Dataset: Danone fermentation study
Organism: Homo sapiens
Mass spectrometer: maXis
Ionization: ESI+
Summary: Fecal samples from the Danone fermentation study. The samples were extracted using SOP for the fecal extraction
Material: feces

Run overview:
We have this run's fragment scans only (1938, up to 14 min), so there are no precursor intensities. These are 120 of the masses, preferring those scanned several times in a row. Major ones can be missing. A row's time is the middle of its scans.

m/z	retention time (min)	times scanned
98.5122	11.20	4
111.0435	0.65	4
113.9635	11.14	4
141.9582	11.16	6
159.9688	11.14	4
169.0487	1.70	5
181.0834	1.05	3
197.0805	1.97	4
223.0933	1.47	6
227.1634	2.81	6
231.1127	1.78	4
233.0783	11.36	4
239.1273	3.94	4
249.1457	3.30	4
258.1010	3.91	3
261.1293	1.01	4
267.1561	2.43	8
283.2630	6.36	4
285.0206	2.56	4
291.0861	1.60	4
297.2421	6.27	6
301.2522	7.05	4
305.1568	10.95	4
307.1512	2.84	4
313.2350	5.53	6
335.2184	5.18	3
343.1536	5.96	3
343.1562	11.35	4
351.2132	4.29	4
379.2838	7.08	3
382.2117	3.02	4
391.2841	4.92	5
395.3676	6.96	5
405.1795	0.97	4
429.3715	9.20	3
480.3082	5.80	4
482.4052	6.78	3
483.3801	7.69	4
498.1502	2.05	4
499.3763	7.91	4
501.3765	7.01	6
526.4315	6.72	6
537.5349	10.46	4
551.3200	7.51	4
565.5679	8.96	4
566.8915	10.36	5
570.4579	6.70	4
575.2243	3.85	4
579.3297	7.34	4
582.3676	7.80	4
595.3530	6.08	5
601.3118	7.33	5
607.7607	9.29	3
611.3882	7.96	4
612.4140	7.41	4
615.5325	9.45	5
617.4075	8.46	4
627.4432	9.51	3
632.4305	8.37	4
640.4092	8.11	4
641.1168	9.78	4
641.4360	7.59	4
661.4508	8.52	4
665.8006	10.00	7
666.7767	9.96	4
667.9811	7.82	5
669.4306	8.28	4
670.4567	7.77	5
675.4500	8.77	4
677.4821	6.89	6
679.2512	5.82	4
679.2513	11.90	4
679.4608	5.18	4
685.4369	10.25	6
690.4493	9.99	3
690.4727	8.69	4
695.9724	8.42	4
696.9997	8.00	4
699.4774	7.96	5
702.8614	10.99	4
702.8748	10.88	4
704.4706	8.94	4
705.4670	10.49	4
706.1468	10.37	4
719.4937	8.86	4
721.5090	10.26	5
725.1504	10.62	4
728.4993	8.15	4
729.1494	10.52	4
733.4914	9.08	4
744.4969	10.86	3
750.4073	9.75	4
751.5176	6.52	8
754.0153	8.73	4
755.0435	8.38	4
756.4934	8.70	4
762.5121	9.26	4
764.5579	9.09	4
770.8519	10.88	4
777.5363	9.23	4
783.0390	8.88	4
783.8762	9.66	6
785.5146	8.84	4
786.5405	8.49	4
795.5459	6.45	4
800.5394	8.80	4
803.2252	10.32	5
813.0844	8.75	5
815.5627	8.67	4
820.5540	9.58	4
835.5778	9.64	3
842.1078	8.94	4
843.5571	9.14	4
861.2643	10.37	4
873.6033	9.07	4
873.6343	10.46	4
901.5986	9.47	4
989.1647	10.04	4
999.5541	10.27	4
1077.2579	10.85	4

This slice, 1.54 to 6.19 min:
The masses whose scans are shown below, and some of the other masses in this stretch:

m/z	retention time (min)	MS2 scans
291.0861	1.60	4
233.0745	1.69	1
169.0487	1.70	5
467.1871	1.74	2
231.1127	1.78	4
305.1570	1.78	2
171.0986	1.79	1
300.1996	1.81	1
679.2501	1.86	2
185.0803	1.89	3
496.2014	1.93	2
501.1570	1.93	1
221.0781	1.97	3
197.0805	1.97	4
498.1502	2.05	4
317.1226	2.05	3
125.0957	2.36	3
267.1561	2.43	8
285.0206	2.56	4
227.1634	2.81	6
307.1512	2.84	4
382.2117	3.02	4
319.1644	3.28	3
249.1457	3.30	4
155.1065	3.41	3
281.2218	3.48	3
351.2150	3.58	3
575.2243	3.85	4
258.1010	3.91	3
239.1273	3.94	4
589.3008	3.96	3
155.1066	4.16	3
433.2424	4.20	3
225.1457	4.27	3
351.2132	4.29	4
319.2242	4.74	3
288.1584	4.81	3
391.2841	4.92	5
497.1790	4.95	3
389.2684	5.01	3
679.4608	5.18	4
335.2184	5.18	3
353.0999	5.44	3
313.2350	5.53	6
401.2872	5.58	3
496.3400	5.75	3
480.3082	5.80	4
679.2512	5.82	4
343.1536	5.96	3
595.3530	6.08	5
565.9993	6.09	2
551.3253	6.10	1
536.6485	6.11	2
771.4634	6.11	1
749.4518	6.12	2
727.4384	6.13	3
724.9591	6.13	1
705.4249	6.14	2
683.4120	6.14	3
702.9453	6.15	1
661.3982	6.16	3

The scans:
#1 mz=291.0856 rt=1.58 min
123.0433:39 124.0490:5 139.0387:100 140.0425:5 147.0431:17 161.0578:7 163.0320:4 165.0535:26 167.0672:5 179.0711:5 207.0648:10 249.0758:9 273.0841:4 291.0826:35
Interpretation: [M+H]+ of C15H14O6, probably epicatechin, Oc1cc(O)c2c(c1)OC(c1ccc(O)c(O)c1)C(O)C2. Confidence 0.81. Likely class: Flavonoids.
Fragment ions: 291.0826: precursor | 249.0758: C13H13O5+ | 207.0648: C11H11O4+ | 165.0535: C9H9O3+ | 147.0431: C9H7O2+ | 139.0387: C7H7O3+ | 123.0433: C7H7O2+
Structure candidates for C15H14O6 [M+H]+, most likely first: epicatechin, Oc1cc(O)c2c(c1)OC(c1ccc(O)c(O)c1)C(O)C2 (81%) | other (19%)

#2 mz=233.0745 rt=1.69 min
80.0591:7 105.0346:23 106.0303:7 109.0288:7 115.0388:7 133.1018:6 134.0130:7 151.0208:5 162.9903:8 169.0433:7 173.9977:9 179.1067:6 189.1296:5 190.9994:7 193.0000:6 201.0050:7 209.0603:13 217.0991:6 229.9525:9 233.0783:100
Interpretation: Small ions: 133.1018 C10H13+. No confident formula. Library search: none.

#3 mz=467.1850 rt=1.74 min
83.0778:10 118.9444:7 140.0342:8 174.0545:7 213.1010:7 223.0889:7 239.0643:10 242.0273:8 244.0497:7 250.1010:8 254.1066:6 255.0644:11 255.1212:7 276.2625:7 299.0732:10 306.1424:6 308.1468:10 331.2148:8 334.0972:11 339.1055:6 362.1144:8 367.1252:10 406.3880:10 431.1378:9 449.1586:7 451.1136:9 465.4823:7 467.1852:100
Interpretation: [M+H]+ of C23H26N6O3S; best candidate, uncertain: Rogaratinib, COCc1c(-c2cc3cc(C)cc(OC)c3s2)c2c(N)ncnn2c1CN1CCNC(=O)C1. A better scan would help confirm this. Confidence 0.52.
Fragment ions: 467.1852: precursor | 362.1144: C15H18N6O3S+• | 334.0972: C14H16N5O3S+ | 308.1468: C20H22NS+ | 299.0732: C17H15O3S+ | 255.0644: C8H11N6O2S+ | 254.1066: C10H16N5OS+ | 250.1010: C12H16N3OS+ | 242.0273: C13H8NO2S+ | 239.0643: C14H11N2S+ | 223.0889: C11H15N2OS+ | 174.0545: C10H8NO2+ | 140.0342: C6H6NO3+
Structure candidates for C23H26N6O3S [M+H]+, most likely first: Rogaratinib, COCc1c(-c2cc3cc(C)cc(OC)c3s2)c2c(N)ncnn2c1CN1CCNC(=O)C1 (52%) | other (48%)

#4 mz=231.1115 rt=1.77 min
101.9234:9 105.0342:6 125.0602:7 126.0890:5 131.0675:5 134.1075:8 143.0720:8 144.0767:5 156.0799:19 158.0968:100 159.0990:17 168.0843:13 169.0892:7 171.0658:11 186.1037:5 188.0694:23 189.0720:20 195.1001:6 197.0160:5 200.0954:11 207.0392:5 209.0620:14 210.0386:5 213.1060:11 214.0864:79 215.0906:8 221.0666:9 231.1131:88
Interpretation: Best ion formula, uncertain: C13H15N2O2+. Confidence 0.57.
Fragment ions: 231.1131: precursor | 214.0864: C13H12NO2+ | 188.0694: C11H10NO2+ | 158.0968: C11H12N+ | 156.0799: C11H10N+ | 125.0602: C7H9O2+ | 105.0342: C7H5O+

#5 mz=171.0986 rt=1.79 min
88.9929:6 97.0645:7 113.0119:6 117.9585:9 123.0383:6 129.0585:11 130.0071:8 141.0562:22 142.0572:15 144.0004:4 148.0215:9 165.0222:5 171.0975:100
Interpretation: Best ion formula, uncertain: C7H16NaO3+. A better scan would help confirm this.

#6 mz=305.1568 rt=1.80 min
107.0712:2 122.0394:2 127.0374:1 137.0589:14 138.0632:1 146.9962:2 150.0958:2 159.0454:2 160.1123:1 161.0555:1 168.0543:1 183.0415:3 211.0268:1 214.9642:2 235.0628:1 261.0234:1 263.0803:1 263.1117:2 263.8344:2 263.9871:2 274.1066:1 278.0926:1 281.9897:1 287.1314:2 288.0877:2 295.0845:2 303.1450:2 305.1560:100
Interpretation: The ion is C12H26NaO7+. Another ion of the same compound would help confirm this.

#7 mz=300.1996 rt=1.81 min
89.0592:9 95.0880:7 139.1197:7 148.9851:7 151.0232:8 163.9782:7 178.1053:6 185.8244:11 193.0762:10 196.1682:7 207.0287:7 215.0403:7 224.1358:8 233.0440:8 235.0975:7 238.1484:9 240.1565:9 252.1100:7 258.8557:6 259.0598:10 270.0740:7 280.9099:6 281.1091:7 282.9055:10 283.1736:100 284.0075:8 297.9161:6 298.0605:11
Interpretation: [M+NH4]+ of C12H26O7; best candidate, uncertain: Hexaethylene glycol, OCCOCCOCCOCCOCCOCCO. A better scan would help confirm this. Confidence 0.53.
Fragment ions: 283.1736: C12H27O7+ | 151.0232: C4H7O6+ | 89.0592: C4H9O2+
Structure candidates for C12H26O7 [M+NH4]+, most likely first: Hexaethylene glycol, OCCOCCOCCOCCOCCOCCO (53%) | other (47%)

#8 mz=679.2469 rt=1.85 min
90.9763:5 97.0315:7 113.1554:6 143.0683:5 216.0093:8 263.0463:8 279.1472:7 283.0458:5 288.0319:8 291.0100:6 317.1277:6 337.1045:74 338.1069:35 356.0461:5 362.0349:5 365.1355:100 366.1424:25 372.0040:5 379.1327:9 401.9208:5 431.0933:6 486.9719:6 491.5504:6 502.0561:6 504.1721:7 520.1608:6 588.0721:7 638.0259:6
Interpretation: Best ion formula, uncertain: C35H35N8O5S+. A better scan would help confirm this. Confidence 0.69.
Structure candidates for C35H34N8O5S [M+H]+, most likely first: [C-]#[N+]C(=Cc1cc2c(s1)-c1ccc(N(C)CCOC(=O)NCc3ccc(COc4nc(N)nc5nc[nH]c45)cc3)cc1C2(C)C)C(=O)OC (19%) | COC(=O)C(C#N)=Cc1cc2c(s1)-c1ccc(N(C)CCOC(=O)NCc3ccc(COc4nc(N)nc5nc[nH]c45)cc3)cc1C2(C)C (10%) | other (71%)

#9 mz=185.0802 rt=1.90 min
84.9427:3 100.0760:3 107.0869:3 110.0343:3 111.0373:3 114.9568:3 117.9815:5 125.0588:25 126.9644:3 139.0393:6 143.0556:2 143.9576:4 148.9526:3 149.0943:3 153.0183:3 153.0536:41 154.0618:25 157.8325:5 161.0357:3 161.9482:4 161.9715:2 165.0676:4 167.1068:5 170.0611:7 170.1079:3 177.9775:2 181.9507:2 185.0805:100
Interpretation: [M+H]+ of C9H12O4; best candidate, uncertain: 3,4,5-Trimethoxyphenol, COc1cc(O)cc(OC)c1OC. A better scan would help confirm this. Confidence 0.54.
Fragment ions: 185.0805: precursor | 154.0618: C8H10O3+• | 153.0536: C8H9O3+ | 139.0393: C7H7O3+ | 125.0588: C7H9O2+
Structure candidates for C9H12O4 [M+H]+, most likely first: 3,4,5-Trimethoxyphenol, COc1cc(O)cc(OC)c1OC (54%) | 2,4,5-trimethoxyphenol, COc1cc(OC)c(OC)cc1O (7%) | 2,3,5-trimethoxyphenol, COc1cc(O)c(OC)c(OC)c1 (4%) | other (35%)

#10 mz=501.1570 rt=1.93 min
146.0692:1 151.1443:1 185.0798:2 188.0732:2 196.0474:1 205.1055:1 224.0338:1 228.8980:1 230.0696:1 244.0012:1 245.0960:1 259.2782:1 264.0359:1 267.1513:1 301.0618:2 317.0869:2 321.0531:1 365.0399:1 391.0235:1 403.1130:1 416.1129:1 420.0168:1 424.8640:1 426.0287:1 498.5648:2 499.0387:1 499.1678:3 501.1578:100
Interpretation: Best ion formula, uncertain: C20H30NaO13+. A better scan would help confirm this.

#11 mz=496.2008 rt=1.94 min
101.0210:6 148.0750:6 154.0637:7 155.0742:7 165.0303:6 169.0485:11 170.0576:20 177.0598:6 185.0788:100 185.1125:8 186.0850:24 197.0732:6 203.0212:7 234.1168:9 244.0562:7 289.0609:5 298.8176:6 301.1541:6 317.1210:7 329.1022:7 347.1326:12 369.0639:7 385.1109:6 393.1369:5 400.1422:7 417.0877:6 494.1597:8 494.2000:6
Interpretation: The ion is C20H34NO13+. A better scan would help confirm this. Much of the strong signal is not assigned to this ion.

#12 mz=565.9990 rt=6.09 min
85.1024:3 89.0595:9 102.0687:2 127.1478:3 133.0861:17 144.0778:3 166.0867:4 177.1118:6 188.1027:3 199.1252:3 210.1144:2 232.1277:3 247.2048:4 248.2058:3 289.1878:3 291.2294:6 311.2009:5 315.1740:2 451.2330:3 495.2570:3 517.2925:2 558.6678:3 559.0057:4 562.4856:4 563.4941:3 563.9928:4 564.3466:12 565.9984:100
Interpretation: Small ions: 166.0867 C9H12NO2+, 133.0861 C6H13O3+, 127.1478 C9H19+, 89.0595 C4H9O2+. No confident formula. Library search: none.

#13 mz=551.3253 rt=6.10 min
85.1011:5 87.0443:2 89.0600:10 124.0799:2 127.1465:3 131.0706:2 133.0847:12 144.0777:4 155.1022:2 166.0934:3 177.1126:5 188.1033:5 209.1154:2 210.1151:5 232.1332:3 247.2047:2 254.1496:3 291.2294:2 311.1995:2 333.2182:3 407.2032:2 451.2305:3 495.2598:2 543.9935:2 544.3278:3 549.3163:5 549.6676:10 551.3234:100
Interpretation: Small ions: 131.0706 C6H11O3+, 89.0600 C4H9O2+, 87.0443 C4H7O2+, 85.1011 C6H13+. No confident formula. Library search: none.

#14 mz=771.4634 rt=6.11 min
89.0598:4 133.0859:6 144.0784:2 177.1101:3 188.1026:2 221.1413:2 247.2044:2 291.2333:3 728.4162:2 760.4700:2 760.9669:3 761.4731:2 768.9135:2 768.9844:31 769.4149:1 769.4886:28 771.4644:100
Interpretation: Small ions: 133.0859 C6H13O3+, 89.0598 C4H9O2+. No confident formula. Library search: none.

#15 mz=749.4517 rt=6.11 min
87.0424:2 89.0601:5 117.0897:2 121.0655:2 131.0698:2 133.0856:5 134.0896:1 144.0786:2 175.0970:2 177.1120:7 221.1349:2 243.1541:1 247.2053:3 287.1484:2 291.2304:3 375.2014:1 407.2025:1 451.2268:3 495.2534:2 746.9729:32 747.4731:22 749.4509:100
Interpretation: Small ions: 121.0655 C8H9O+, 89.0601 C4H9O2+. No confident formula. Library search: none.

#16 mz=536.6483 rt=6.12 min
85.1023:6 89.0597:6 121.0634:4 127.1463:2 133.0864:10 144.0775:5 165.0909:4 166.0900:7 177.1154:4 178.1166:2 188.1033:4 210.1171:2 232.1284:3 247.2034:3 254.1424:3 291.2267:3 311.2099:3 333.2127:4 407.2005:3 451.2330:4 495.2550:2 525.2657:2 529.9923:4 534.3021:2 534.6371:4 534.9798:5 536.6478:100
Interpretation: Small ions: 133.0864 C6H13O3+, 89.0597 C4H9O2+. No confident formula. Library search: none.

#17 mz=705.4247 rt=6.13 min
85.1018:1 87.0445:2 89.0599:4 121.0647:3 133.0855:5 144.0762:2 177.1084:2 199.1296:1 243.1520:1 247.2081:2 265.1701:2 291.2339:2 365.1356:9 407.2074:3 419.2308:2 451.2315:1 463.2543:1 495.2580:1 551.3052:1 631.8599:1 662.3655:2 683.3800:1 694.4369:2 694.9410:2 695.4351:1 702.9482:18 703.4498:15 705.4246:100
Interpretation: Small ions: 144.0762 C5H10N3O2+, 121.0647 C8H9O+, 89.0599 C4H9O2+, 87.0445 C4H7O2+, 85.1018 C6H13+. No confident formula. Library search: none.

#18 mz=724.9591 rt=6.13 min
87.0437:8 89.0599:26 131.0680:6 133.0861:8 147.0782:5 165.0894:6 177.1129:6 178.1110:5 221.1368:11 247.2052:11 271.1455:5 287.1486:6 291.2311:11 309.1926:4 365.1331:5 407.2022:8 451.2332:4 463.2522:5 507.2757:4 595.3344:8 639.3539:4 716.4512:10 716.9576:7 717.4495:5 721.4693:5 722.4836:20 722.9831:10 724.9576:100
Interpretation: Small ions: 133.0861 C6H13O3+, 89.0599 C4H9O2+, 87.0437 C4H7O2+. No confident formula. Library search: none.

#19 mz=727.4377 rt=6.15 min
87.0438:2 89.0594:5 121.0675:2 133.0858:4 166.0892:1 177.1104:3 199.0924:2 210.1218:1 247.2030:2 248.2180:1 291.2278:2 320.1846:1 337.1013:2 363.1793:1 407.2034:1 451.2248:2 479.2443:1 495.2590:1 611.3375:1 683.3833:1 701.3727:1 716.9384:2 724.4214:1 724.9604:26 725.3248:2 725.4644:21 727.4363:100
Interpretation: Small ions: 89.0594 C4H9O2+, 87.0438 C4H7O2+. No confident formula. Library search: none.

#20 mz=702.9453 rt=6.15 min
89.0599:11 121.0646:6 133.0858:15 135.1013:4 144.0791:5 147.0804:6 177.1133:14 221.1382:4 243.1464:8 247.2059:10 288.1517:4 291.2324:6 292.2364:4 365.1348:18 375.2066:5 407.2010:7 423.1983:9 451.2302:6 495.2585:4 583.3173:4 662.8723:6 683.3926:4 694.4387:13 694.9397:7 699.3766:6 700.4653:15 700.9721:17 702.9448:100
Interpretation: Small ions: 135.1013 C6H15O3+, 89.0599 C4H9O2+. No confident formula. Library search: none.

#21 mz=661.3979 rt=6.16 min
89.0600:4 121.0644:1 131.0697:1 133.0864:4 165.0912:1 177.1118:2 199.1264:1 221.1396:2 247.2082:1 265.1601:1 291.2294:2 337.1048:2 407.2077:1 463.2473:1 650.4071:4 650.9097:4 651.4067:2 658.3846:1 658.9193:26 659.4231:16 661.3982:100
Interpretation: Best ion formula, uncertain: C30H61O15+.

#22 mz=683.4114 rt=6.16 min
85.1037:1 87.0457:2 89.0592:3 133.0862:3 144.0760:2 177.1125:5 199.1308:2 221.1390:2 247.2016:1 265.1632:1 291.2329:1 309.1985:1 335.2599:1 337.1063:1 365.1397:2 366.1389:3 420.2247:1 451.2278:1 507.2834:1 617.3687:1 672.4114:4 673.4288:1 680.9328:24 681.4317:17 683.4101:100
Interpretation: Small ions: 144.0760 C5H10N3O2+, 133.0862 C6H13O3+, 89.0592 C4H9O2+. No confident formula. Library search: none.

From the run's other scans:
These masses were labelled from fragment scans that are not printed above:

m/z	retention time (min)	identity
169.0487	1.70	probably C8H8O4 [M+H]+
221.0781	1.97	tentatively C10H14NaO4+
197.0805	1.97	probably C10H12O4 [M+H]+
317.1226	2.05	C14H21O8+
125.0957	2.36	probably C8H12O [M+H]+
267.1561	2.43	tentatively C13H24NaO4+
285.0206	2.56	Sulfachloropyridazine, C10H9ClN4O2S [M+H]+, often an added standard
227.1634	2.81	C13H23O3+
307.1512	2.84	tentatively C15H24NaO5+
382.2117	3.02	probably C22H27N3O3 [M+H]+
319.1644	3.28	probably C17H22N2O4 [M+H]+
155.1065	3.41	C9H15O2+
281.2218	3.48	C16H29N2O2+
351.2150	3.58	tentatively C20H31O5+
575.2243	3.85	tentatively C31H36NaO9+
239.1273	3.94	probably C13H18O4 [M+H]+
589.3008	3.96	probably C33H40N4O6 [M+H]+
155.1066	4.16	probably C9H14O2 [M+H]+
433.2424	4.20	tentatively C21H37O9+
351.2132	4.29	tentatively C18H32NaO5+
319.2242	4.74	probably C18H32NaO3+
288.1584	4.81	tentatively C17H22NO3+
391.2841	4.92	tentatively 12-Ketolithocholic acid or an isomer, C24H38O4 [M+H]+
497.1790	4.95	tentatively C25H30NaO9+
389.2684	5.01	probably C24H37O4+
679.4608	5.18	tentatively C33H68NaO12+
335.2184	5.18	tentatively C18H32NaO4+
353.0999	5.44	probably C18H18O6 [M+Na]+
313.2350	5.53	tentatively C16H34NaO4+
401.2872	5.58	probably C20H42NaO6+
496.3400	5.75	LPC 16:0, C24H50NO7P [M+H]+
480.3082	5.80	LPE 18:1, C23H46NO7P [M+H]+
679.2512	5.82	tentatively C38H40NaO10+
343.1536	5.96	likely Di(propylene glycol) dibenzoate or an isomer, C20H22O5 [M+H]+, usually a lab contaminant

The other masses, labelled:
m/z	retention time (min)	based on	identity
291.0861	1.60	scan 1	likely epicatechin, C15H14O6 [M+H]+
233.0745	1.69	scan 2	unknown
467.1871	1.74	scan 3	tentatively Rogaratinib, C23H26N6O3S [M+H]+
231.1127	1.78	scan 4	tentatively C13H15N2O2+
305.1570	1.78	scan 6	probably C12H26NaO7+
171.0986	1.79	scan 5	tentatively C7H16NaO3+
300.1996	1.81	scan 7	tentatively Hexaethylene glycol, C12H26O7 [M+NH4]+, usually a lab contaminant
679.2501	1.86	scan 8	tentatively C35H35N8O5S+
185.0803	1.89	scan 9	tentatively 3,4,5-Trimethoxyphenol, C9H12O4 [M+H]+
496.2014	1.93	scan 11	probably C20H34NO13+ (the spectrum may be mixed)
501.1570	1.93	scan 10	tentatively C20H30NaO13+
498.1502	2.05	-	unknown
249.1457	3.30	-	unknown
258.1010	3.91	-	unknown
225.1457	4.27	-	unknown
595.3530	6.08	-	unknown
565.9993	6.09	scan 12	unknown
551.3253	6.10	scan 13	unknown
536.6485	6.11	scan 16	unknown
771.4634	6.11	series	likely an ethoxylated polymer, one of a series with steps of C2H4O
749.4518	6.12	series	likely an ethoxylated polymer, one of a series with steps of C2H4O
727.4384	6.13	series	likely an ethoxylated polymer, one of a series with steps of C2H4O
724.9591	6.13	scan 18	unknown
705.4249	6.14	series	likely an ethoxylated polymer, one of a series with steps of C2H4O
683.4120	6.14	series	likely an ethoxylated polymer, one of a series with steps of C2H4O
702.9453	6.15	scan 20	unknown
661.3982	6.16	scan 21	tentatively C30H61O15+, in a PEG-type series, so probably a contaminant